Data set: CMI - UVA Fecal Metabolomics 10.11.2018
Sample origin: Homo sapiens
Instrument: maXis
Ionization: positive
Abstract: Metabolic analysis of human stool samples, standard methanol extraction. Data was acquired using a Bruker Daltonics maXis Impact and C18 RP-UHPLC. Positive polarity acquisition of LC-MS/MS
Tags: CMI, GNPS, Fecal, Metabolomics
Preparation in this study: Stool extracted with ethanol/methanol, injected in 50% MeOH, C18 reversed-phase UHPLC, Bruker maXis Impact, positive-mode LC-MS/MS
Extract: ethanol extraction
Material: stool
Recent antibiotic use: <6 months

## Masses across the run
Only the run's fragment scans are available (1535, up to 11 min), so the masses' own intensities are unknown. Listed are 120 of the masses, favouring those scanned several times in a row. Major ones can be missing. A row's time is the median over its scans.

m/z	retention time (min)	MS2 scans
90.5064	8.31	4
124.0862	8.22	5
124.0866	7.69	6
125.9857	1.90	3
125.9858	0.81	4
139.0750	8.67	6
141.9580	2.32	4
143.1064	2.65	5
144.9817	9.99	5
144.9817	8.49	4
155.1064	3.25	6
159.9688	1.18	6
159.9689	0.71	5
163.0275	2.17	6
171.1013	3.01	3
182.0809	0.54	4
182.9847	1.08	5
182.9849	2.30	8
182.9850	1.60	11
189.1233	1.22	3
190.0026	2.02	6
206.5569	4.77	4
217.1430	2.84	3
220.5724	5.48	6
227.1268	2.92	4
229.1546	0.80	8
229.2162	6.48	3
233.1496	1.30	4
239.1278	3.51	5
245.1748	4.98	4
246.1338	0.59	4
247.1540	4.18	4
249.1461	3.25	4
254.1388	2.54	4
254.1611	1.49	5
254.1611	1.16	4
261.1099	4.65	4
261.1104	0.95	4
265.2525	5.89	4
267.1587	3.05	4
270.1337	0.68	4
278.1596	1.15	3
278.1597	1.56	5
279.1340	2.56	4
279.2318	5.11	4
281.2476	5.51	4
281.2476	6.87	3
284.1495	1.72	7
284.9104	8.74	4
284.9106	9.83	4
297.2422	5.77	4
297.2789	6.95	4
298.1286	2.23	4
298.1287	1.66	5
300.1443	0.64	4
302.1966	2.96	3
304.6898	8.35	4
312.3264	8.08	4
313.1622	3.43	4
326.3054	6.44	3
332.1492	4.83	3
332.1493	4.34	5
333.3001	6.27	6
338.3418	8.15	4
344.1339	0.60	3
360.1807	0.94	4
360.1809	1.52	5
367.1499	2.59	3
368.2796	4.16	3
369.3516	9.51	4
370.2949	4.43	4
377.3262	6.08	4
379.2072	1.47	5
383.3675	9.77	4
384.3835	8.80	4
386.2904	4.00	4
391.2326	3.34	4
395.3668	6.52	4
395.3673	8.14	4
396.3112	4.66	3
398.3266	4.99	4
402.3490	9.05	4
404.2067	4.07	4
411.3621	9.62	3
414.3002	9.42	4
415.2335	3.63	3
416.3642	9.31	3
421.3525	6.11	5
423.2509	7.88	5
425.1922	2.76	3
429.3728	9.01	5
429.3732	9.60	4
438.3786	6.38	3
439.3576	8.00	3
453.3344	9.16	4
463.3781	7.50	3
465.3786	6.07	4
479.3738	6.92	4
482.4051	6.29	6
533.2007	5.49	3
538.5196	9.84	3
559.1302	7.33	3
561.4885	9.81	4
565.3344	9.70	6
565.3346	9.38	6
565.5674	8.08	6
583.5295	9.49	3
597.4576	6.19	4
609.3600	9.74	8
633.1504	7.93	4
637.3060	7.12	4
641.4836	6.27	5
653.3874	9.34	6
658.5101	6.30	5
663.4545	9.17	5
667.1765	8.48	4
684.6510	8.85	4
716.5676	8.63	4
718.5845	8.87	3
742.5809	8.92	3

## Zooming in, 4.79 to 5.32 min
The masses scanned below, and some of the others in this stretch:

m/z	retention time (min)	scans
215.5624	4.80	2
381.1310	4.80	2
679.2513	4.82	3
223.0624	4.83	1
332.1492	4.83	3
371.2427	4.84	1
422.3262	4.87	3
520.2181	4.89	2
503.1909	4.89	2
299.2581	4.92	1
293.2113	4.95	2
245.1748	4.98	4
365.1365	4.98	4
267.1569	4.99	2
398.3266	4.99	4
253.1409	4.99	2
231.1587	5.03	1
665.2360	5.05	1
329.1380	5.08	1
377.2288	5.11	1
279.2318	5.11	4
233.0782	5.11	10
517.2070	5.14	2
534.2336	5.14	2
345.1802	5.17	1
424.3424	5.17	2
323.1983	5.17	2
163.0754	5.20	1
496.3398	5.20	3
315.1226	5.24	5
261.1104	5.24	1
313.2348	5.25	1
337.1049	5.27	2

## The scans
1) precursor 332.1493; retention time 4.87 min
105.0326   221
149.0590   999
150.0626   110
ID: C18H18O5, seen as [M+NH4]+; assigned to Diethylene glycol dibenzoate, O=C(OCCOCCOC(=O)c1ccccc1)c1ccccc1. (p = 0.97). Class: Benzene and substituted derivatives.
Chance of each structure for C18H18O5 [M+NH4]+: Diethylene glycol dibenzoate, O=C(OCCOCCOC(=O)c1ccccc1)c1ccccc1: 97%; something else: 3%
Fragment ions: 149.0590: C9H9O2+; 105.0326: C7H5O+ benzoyl

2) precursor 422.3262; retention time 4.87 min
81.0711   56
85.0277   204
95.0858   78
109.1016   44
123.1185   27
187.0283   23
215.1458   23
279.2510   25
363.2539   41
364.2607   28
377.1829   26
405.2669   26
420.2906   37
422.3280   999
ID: Fragments with one fitting formula: 95.0858 C7H11+, 85.0277 C4H5O2+. Ranked ion formulas (unconfirmed): C25H44NO4+, score 0.37. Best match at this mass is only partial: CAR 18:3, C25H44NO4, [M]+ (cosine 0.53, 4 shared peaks).

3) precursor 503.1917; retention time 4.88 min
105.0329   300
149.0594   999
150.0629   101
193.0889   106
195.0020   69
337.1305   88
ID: C26H31O10+; most likely C26H30O10 as [M+H]+. No structure assigned. This scan alone may not settle the call. (p = 0.74).
Chance of each structure for C26H30O10 [M+H]+: O=C(CCC(=O)OCCOCCOC(=O)c1ccccc1)OCCOCCOC(=O)c1ccccc1 (in silico): 12%; something else: 88%
Fragment ions: 149.0594: C9H9O2+; 105.0329: C7H5O+

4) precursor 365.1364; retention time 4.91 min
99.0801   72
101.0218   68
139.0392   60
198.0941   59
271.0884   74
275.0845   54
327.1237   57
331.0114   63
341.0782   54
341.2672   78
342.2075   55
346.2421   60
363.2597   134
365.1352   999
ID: Ion formula probably C20H22NaO5+. This scan alone may not settle the call.

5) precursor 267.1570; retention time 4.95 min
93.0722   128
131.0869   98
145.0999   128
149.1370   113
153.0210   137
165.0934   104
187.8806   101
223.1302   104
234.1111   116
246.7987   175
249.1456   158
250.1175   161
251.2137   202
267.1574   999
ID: Composition C13H24NaO4+; not identified further. This ion alone may not settle the call.

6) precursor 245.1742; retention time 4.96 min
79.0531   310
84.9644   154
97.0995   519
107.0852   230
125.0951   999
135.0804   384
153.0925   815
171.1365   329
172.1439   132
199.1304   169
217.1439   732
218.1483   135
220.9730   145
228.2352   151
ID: [M+H]+ of C13H24O4; a weak lead is Diethyl azelate, CCOC(=O)CCCCCCCC(=O)OCC or something close to it. Some main peaks are unassigned, so the spectrum may be mixed.

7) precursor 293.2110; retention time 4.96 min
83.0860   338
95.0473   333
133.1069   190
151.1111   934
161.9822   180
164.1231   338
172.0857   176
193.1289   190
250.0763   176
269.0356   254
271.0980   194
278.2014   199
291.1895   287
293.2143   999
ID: Fragments with one fitting formula: 151.1111 C10H15O+. No formula scored well. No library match.

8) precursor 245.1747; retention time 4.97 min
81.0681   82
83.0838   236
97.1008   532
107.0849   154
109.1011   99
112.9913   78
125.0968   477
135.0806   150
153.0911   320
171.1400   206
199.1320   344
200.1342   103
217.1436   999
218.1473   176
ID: [M+H]+ of C13H24O4; a weak lead is Diethyl azelate, CCOC(=O)CCCCCCCC(=O)OCC or something close to it. This scan alone may not settle the call. (p = 0.69).
Chance of each structure for C13H24O4 [M+H]+: Diethyl azelate, CCOC(=O)CCCCCCCC(=O)OCC: 42%; something else: 58%
Fragment ions: 217.1436: C11H21O4+; 199.1320: C11H19O3+; 109.1011: C8H13+; 107.0849: C8H11+; 97.1008: C7H13+

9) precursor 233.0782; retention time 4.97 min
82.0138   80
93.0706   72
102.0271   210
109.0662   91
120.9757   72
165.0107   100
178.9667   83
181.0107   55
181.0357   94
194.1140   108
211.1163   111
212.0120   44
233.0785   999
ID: Ion formula probably C11H14NaO4+. This scan alone may not settle the call.

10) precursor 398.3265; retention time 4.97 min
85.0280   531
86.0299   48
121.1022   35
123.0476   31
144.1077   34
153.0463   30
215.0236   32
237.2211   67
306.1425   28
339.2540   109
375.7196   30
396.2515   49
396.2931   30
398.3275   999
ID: Composition C23H44NO4+; not identified further. (p = 0.96). Class: Fatty Acyls.
Fragment ions: 398.3275: C23H44NO4+ precursor; 237.2211: C16H29O+; 85.0280: C4H5O2+

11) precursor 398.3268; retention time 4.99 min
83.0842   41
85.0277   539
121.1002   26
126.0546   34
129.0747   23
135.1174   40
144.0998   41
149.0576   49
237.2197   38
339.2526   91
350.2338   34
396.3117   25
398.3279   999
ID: Neutral losses: C3H9N to 339.2526. Fragments with one fitting formula: 126.0546 C6H8NO2+, 85.0277 C4H5O2+. Ranked ion formulas (unconfirmed): C23H44NO4+, score 0.19. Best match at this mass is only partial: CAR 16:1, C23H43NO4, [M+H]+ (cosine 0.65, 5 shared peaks).

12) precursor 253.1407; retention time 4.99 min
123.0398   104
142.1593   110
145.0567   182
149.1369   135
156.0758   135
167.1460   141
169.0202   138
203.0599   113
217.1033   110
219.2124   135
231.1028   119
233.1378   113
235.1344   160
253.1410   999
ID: Ion formula probably C12H22NaO4+. This scan alone may not settle the call. Some main peaks are unassigned, so the spectrum may be mixed.

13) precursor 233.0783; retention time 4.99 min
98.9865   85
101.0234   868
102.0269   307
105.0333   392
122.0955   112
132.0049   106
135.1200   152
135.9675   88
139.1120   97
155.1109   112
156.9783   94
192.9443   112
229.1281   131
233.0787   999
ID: Ion formula probably C11H14NaO4+. This scan alone may not settle the call.

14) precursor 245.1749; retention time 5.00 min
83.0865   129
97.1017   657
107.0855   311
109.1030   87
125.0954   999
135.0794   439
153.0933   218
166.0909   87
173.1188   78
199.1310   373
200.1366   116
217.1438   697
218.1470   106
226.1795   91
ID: [M+H]+ of C13H24O4; a weak lead is Diethyl azelate, CCOC(=O)CCCCCCCC(=O)OCC or something close to it. This scan alone may not settle the call. (p = 0.69).
Chance of each structure for C13H24O4 [M+H]+: Diethyl azelate, CCOC(=O)CCCCCCCC(=O)OCC: 39%; something else: 61%
Fragment ions: 217.1438: C11H21O4+; 125.0954: C8H13O+; 107.0855: C8H11+; 97.1017: C7H13+

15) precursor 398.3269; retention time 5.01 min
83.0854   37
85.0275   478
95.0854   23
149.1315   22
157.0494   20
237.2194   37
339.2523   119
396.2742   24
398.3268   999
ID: Lipid: CAR 16:1 (C23H43NO4, [M+H]+). Double-bond position and branching are not determined.
Fragment ions: 398.3268: C23H44NO4+ precursor; 339.2523: C20H35O4+; 157.0494: C7H9O4+; 149.1315: C11H17+; 95.0854: C7H11+; 85.0275: C4H5O2+; 83.0854: C6H11+

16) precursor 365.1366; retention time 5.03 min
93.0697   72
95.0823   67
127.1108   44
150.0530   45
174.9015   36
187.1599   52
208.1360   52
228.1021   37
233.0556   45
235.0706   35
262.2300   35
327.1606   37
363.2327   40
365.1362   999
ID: Ion formula probably C20H22NaO5+. This scan alone may not settle the call.

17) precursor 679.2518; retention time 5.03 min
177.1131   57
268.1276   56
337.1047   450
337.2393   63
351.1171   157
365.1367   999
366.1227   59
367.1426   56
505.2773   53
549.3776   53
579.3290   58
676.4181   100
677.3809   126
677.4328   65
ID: Ion formula probably C38H40NaO10+. This ion alone may not settle the call. (p = 0.74).
Fragment ions: 365.1367: C22H21O5+; 351.1171: C28H15+; 337.1047: C18H18NaO5+

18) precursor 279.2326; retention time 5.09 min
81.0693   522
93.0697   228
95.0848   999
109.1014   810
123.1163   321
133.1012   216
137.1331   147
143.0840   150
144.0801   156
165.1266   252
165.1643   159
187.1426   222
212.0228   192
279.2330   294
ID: Composition C18H31O2+; not identified further. (p = 0.97).
Fragment ions: 279.2330: C18H31O2+ precursor; 165.1643: C12H21+; 165.1266: C11H17O+; 137.1331: C10H17+; 133.1012: C10H13+; 123.1163: C9H15+; 109.1014: C8H13+; 95.0848: C7H11+; 93.0697: C7H9+; 81.0693: C6H9+

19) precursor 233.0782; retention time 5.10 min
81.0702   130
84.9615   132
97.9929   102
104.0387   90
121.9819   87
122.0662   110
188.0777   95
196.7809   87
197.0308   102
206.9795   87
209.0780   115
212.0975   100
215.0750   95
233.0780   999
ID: Ion formula probably C11H14NaO4+. This scan alone may not settle the call.

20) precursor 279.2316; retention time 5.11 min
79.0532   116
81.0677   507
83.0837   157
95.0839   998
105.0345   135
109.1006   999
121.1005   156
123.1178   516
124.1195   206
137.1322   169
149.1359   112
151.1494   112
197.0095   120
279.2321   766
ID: Composition C18H31O2+; not identified further. This scan alone may not settle the call.

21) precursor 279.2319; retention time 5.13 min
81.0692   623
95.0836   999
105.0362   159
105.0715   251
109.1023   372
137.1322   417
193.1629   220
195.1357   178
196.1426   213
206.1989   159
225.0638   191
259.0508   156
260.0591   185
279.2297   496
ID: Composition C18H31O2+; not identified further. Some main peaks are unassigned, so the spectrum may be mixed.

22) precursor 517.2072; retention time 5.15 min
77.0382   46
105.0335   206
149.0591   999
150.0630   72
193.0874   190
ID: Ion formula probably C27H33O10+. (p = 0.90). Class: Benzene and substituted derivatives.
Chance of each structure for C27H32O10 [M+H]+: O=C(CCCC(=O)OCCOCCOC(=O)c1ccccc1)OCCOCCOC(=O)c1ccccc1 (in silico): 15%; CC(C)(C(=O)OCCOCCOC(=O)c1ccccc1)C(=O)OCCOCCOC(=O)c1ccccc1 (in silico): 3%; something else: 82%
Fragment ions: 149.0591: C9H9O2+; 105.0335: C7H5O+; 77.0382: C6H5+

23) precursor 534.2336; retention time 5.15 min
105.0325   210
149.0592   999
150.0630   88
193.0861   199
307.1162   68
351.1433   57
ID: C27H36NO10+; most likely C27H32O10 as [M+NH4]+. No structure assigned. (p = 0.94). Class: Benzene and substituted derivatives.
Chance of each structure for C27H32O10 [M+NH4]+: O=C(CCCC(=O)OCCOCCOC(=O)c1ccccc1)OCCOCCOC(=O)c1ccccc1 (in silico): 20%; something else: 80%
Fragment ions: 351.1433: C18H23O7+; 307.1162: C16H19O6+; 193.0861: C11H13O3+; 149.0592: C9H9O2+; 105.0325: C7H5O+

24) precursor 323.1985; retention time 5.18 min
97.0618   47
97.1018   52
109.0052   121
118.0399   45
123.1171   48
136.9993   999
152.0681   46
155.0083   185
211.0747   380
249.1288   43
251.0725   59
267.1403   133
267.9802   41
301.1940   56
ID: C15H32O5P+; most likely C15H31O5P as [M+H]+. No structure assigned. This scan alone may not settle the call. (p = 0.73).
Fragment ions: 136.9993: C3H6O4P+; 123.1171: C9H15+; 109.0052: C2H6O3P+; 97.1018: C7H13+

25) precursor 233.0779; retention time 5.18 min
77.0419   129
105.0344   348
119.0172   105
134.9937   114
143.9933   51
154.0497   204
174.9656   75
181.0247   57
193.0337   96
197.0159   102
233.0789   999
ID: Ion formula probably C11H14NaO4+. This scan alone may not settle the call.

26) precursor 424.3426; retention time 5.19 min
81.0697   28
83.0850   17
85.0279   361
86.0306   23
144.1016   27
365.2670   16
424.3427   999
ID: Composition C25H46NO4+; not identified further. (p = 1.00). Class: Fatty Acyls.
Fragment ions: 424.3427: C25H46NO4+ precursor; 365.2670: C22H37O4+; 144.1016: C7H14NO2+; 85.0279: C4H5O2+; 83.0850: C6H11+; 81.0697: C6H9+

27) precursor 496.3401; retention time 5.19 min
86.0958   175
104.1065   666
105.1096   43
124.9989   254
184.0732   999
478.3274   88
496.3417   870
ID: Lipid: LPC 16:0 (C24H50NO7P, [M+H]+).
Fragment ions: 496.3417: C24H51NO7P+ precursor; 478.3274: C24H49NO6P+; 184.0732: C5H15NO4P+; 124.9989: C2H6O4P+; 104.1065: C5H14NO+; 86.0958: C5H12N+

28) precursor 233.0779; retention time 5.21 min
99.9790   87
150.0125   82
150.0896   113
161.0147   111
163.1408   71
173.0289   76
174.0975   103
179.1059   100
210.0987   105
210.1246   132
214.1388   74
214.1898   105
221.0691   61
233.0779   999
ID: Ion formula probably C11H14NaO4+. This scan alone may not settle the call.

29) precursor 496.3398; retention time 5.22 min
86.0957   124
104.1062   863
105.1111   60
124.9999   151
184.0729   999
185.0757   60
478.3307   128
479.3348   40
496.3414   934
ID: Lipid: LPC 16:0 (C24H50NO7P, [M+H]+).
Fragment ions: 496.3414: C24H51NO7P+ precursor; 184.0729: C5H15NO4P+; 124.9999: C2H6O4P+; 104.1062: C5H14NO+; 86.0957: C5H12N+

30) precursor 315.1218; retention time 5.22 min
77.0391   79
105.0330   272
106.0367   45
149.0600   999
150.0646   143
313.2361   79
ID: [M+H]+ of C18H18O5, probably Diethylene glycol dibenzoate, O=C(OCCOCCOC(=O)c1ccccc1)c1ccccc1. This scan alone may not settle the call. (p = 0.86).
Chance of each structure for C18H18O5 [M+H]+: Diethylene glycol dibenzoate, O=C(OCCOCCOC(=O)c1ccccc1)c1ccccc1: 86%; something else: 14%
Fragment ions: 149.0600: C9H9O2+; 105.0330: C7H5O+ benzoyl; 77.0391: C6H5+ phenyl

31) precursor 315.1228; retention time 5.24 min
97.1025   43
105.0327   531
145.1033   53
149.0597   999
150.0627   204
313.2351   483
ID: [M+H]+ of C18H18O5, probably Diethylene glycol dibenzoate, O=C(OCCOCCOC(=O)c1ccccc1)c1ccccc1. This scan alone may not settle the call. (p = 0.87).
Chance of each structure for C18H18O5 [M+H]+: Diethylene glycol dibenzoate, O=C(OCCOCCOC(=O)c1ccccc1)c1ccccc1: 87%; something else: 13%
Fragment ions: 149.0597: C9H9O2+; 105.0327: C7H5O+ benzoyl

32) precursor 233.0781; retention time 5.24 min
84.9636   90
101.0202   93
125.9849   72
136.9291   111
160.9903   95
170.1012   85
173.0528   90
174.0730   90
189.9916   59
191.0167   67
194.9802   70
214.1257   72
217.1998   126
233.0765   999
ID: Ion formula probably C11H14NaO4+. This scan alone may not settle the call.

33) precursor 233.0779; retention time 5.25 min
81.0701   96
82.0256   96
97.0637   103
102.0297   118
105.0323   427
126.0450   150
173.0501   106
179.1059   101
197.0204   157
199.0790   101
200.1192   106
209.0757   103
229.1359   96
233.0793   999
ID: Ion formula probably C11H14NaO4+. This scan alone may not settle the call.

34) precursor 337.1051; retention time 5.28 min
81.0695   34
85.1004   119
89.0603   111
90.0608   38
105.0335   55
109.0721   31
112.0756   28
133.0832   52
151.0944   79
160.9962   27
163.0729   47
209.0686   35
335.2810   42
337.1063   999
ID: Fragments with one fitting formula: 112.0756 C6H10NO+, 85.1004 C6H13+, 81.0695 C6H9+. No formula scored well. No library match.

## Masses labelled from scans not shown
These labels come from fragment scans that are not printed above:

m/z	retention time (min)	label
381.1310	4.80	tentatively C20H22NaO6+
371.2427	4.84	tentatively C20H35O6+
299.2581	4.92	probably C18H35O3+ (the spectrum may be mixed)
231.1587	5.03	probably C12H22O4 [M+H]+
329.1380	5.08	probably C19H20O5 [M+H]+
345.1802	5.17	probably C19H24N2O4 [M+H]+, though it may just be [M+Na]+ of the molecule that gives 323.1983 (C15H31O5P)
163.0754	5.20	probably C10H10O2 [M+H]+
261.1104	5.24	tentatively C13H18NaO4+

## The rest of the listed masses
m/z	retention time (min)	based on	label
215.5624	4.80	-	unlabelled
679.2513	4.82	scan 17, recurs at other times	tentatively C38H40NaO10+ (perhaps background, or a peak's tail)
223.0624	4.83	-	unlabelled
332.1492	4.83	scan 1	Diethylene glycol dibenzoate, C18H18O5 [M+NH4]+, usually a lab contaminant
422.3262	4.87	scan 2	unlabelled
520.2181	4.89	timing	probably [M+NH4]+ of the molecule that gives 503.1909 (C26H30O10)
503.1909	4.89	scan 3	probably C26H30O10 [M+H]+
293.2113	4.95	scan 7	unlabelled
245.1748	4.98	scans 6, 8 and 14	tentatively Diethyl azelate or an isomer, C13H24O4 [M+H]+ (the spectrum may be mixed), usually a lab contaminant
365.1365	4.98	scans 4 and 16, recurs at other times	tentatively C20H22NaO5+ (perhaps background, or a peak's tail)
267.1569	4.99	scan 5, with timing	probably [M+Na]+ of the molecule that gives 245.1748 (tentatively Diethyl azelate or an isomer), usually a lab contaminant
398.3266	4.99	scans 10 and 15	CAR 16:1, C23H43NO4 [M+H]+
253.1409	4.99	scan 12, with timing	probably [M+Na]+ of the molecule that gives 231.1587 (C12H22O4)
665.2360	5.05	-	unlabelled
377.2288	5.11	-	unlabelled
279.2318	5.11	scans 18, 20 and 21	C18H31O2+
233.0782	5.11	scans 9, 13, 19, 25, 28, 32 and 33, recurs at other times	tentatively C11H14NaO4+ (perhaps background, or a peak's tail)
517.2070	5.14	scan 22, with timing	probably [M+H]+ of the molecule that gives 534.2336 (C27H32O10)
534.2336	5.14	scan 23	probably C27H32O10 [M+NH4]+
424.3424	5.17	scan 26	C25H46NO4+
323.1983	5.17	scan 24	probably C15H31O5P [M+H]+
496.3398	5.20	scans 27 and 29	LPC 16:0, C24H50NO7P [M+H]+
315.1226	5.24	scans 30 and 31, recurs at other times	likely Diethylene glycol dibenzoate, C18H18O5 [M+H]+, usually a lab contaminant (perhaps background, or a peak's tail)
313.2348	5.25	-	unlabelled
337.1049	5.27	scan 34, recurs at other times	unlabelled (perhaps background, or a peak's tail)

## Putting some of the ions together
- At 4.89 min, 2 masses probably come from one molecule, C26H30O10: 503.1909 [M+H]+ and 520.2181 [M+NH4]+.
- At 4.98 min, 2 masses probably come from one molecule, tentatively Diethyl azelate or an isomer (C13H24O4), usually a lab contaminant: 245.1748 [M+H]+ and 267.1569 [M+Na]+.
- At 5.03 min, 2 masses probably come from one molecule, C12H22O4: 231.1587 [M+H]+ and 253.1409 [M+Na]+.
- At 5.14 min, 2 masses probably come from one molecule, C27H32O10: 534.2336 [M+NH4]+ and 517.2070 [M+H]+.